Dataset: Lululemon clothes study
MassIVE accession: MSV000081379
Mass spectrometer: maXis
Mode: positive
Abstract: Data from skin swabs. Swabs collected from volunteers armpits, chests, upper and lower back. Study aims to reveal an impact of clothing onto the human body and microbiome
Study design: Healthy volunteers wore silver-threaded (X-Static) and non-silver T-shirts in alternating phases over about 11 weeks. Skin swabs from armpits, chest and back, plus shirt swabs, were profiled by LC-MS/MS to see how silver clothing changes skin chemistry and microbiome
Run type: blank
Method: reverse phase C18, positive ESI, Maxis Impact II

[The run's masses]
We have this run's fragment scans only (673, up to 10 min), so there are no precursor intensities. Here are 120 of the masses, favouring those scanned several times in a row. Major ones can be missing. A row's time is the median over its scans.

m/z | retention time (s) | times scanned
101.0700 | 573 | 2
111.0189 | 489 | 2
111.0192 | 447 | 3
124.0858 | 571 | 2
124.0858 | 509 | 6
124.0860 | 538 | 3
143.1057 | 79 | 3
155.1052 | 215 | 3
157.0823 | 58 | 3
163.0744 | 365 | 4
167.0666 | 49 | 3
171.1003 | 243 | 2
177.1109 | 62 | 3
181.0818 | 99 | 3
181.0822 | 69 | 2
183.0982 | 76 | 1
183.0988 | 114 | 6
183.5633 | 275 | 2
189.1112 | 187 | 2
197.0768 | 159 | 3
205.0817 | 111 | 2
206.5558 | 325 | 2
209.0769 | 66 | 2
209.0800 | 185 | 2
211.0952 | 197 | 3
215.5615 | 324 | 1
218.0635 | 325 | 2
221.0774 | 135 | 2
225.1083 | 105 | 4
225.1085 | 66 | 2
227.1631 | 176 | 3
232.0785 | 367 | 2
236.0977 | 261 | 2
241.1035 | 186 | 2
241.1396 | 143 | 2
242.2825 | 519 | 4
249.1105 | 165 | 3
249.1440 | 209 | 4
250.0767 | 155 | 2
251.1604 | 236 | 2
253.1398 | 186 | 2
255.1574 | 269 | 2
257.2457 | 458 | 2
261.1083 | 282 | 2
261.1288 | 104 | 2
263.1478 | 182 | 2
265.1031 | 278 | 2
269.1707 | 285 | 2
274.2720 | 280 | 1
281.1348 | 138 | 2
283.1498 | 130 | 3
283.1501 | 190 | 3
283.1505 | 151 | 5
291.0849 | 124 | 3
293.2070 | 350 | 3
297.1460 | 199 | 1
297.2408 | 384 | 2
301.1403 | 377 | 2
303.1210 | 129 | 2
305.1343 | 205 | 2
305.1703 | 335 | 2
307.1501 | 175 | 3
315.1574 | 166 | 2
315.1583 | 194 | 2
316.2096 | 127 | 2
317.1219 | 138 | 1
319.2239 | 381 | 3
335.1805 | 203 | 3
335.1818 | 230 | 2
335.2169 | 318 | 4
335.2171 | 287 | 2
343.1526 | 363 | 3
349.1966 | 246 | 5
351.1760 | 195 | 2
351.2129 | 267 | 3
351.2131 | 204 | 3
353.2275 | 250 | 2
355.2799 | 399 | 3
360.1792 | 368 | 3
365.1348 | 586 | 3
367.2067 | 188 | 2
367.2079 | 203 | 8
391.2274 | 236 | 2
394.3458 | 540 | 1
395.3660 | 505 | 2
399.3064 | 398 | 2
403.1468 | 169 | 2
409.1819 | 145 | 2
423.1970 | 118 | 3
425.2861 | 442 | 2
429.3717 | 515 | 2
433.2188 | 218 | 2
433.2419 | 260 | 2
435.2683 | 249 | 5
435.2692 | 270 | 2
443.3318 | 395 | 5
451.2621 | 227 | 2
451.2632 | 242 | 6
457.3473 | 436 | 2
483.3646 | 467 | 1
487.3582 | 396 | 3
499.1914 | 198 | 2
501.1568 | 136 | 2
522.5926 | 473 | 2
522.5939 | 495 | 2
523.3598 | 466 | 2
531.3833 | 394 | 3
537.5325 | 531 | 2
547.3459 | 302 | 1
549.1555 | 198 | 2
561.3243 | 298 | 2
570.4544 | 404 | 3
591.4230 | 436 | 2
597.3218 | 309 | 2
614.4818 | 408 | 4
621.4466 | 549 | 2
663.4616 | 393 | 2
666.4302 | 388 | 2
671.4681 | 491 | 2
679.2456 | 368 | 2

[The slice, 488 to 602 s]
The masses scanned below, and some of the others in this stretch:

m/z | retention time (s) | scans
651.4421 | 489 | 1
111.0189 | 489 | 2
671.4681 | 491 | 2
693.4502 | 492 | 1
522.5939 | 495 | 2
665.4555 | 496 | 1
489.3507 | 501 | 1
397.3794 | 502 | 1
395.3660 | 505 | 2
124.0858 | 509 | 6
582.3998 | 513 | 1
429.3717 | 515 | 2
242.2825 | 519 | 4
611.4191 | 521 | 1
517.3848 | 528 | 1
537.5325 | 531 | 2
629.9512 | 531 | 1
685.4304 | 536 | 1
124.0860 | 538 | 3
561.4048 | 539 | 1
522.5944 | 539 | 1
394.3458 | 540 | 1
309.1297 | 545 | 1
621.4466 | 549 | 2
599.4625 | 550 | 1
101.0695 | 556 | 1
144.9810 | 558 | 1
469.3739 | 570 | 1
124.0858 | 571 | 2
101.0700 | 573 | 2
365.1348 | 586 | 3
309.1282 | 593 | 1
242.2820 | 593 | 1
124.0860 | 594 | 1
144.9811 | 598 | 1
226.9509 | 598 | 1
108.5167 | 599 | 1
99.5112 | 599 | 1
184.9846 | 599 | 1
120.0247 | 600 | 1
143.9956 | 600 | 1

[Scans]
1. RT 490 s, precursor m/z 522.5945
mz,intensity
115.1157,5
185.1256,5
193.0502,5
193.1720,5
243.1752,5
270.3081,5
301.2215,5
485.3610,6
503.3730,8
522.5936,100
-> Tentative composition C36H76N+. A better scan would help confirm this.

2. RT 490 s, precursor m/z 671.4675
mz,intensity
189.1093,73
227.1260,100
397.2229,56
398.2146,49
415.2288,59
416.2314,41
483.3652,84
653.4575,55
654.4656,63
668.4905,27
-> Tentative composition C37H67O10+.
Fragment ions:
- 227.1260 C12H19O4+
- 397.2229 C21H33O7+
- 415.2288 C21H35O8+
- 483.3652 C28H51O6+ (C9H16O4 lost)
- 653.4575 C37H65O9+ (H2O lost)

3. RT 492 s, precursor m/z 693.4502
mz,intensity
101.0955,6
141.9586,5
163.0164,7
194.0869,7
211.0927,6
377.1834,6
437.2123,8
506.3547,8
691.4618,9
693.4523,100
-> Tentative composition C37H66NaO10+. This ion alone may not settle the call.
Fragment ions:
- 101.0955 C6H13O+
- 211.0927 C9H16NaO4+
- 437.2123 C21H34NaO8+
- 693.4523 C37H66NaO10+ precursor

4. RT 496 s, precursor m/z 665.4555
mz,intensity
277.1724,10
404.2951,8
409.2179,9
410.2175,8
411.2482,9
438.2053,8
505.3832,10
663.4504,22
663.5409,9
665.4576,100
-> Tentative composition C36H66NaO9+. This ion alone may not settle the call.

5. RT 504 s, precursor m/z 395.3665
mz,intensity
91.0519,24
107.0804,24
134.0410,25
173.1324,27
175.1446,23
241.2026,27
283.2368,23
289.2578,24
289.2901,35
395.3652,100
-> Tentative composition C29H47+. A better scan would help confirm this. Much of the strong signal is not assigned to this ion.

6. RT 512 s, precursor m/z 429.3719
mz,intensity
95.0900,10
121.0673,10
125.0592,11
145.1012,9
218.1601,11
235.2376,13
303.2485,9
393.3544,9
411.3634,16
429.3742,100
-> Tentative composition C29H49O2+.

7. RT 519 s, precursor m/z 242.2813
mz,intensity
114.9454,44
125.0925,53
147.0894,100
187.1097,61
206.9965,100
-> Tentative composition C16H36N+. A better scan would help confirm this.

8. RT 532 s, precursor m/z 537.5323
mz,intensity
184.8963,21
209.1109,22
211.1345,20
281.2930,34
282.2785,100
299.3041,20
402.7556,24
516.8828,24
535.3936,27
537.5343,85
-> Composition C34H69N2O2+; not identified further. A better scan would help confirm this.

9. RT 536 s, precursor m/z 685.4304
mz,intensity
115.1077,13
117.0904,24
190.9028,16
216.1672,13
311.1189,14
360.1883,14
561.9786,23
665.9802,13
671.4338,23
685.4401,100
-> Tentative composition C42H63NaO4P+. This ion alone may not settle the call.

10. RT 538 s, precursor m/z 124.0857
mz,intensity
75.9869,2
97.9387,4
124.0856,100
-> Composition C6H10N3+; not identified further. A better scan would help confirm this.

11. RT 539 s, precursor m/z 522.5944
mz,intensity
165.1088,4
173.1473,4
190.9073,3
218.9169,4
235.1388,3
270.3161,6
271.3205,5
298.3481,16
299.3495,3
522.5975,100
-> Tentative composition C36H76N+.

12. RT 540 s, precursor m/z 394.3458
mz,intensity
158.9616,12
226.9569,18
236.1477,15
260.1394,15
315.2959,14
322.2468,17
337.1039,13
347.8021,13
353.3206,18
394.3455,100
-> Tentative composition C28H44N+. A better scan would help confirm this. Much of the strong signal is not assigned to this ion.

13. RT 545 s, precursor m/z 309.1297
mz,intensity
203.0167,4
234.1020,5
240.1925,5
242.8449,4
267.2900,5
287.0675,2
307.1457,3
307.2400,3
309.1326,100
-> Tentative composition C14H22NaO6+. This ion alone may not settle the call.

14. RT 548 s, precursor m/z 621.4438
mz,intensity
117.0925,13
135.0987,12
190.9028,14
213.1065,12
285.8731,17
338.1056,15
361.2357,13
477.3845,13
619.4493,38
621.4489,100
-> Tentative composition C38H62NaO5+. This ion alone may not settle the call.

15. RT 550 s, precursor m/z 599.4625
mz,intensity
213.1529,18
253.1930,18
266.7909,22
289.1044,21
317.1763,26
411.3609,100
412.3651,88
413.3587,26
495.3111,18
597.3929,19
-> Tentative composition C38H63O5+. A better scan would help confirm this. Much of the strong signal is not assigned to this ion.

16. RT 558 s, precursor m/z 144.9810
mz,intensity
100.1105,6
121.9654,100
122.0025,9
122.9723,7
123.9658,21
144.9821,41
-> Reads as inorganic or metal-containing ion. A better scan would help confirm this.

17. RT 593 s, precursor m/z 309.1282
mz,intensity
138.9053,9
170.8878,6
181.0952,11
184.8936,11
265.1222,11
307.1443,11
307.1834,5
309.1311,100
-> Tentative composition C14H22NaO6+. This ion alone may not settle the call.

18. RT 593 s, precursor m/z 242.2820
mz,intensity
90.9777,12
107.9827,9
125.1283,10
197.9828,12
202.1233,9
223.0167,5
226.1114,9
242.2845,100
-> Tentative composition C16H36N+. A better scan would help confirm this.

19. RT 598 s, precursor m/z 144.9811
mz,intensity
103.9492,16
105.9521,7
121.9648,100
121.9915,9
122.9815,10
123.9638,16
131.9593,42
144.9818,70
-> Reads as inorganic or metal-containing ion.

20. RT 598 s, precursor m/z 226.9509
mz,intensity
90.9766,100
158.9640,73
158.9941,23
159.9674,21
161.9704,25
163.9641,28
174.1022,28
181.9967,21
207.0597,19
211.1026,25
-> Reads as salt cluster ion. A better scan would help confirm this.

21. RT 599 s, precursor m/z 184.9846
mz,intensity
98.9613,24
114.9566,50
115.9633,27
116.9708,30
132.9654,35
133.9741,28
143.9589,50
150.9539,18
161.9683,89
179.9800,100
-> Reads as inorganic or metal-containing ion.

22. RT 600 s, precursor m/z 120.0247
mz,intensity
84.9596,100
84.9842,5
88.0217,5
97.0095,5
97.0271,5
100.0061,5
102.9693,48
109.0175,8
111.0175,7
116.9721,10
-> Reads as inorganic or metal-containing ion.

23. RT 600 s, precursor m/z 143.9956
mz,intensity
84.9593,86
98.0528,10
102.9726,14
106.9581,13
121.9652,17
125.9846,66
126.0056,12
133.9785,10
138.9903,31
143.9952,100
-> Reads as inorganic or metal-containing ion.

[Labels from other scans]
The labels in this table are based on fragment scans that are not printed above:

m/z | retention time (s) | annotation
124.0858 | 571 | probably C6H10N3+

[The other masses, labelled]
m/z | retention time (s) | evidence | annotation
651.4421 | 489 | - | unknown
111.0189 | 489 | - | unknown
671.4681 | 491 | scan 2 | tentatively C37H67O10+
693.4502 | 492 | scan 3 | tentatively C37H66NaO10+
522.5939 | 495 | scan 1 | tentatively C36H76N+
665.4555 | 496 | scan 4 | tentatively C36H66NaO9+
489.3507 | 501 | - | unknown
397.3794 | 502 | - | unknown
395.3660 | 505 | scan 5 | tentatively C29H47+ (the spectrum may be mixed)
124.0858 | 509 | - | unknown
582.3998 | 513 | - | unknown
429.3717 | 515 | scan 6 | tentatively C29H49O2+
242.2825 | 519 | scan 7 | tentatively C16H36N+
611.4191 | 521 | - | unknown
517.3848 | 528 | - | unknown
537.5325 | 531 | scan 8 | probably C34H69N2O2+
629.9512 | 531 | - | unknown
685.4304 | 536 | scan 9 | tentatively C42H63NaO4P+
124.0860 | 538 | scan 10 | probably C6H10N3+
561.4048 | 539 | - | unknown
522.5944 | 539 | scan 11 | tentatively C36H76N+
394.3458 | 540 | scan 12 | tentatively C28H44N+ (the spectrum may be mixed)
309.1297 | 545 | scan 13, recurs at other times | tentatively C14H22NaO6+ (perhaps background, or a peak's tail)
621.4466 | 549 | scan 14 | tentatively C38H62NaO5+
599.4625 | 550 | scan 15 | tentatively C38H63O5+ (the spectrum may be mixed)
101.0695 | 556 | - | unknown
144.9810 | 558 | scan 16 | probably an inorganic or metal-containing ion
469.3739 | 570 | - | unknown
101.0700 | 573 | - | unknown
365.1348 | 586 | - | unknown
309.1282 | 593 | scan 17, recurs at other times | tentatively C14H22NaO6+ (perhaps background, or a peak's tail)
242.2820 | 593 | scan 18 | tentatively C16H36N+
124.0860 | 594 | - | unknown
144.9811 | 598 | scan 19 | probably an inorganic or metal-containing ion
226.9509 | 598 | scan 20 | probably a salt cluster ion
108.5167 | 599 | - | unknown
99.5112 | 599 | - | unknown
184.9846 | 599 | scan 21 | probably an inorganic or metal-containing ion
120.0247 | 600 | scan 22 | probably an inorganic or metal-containing ion
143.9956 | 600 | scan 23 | probably an inorganic or metal-containing ion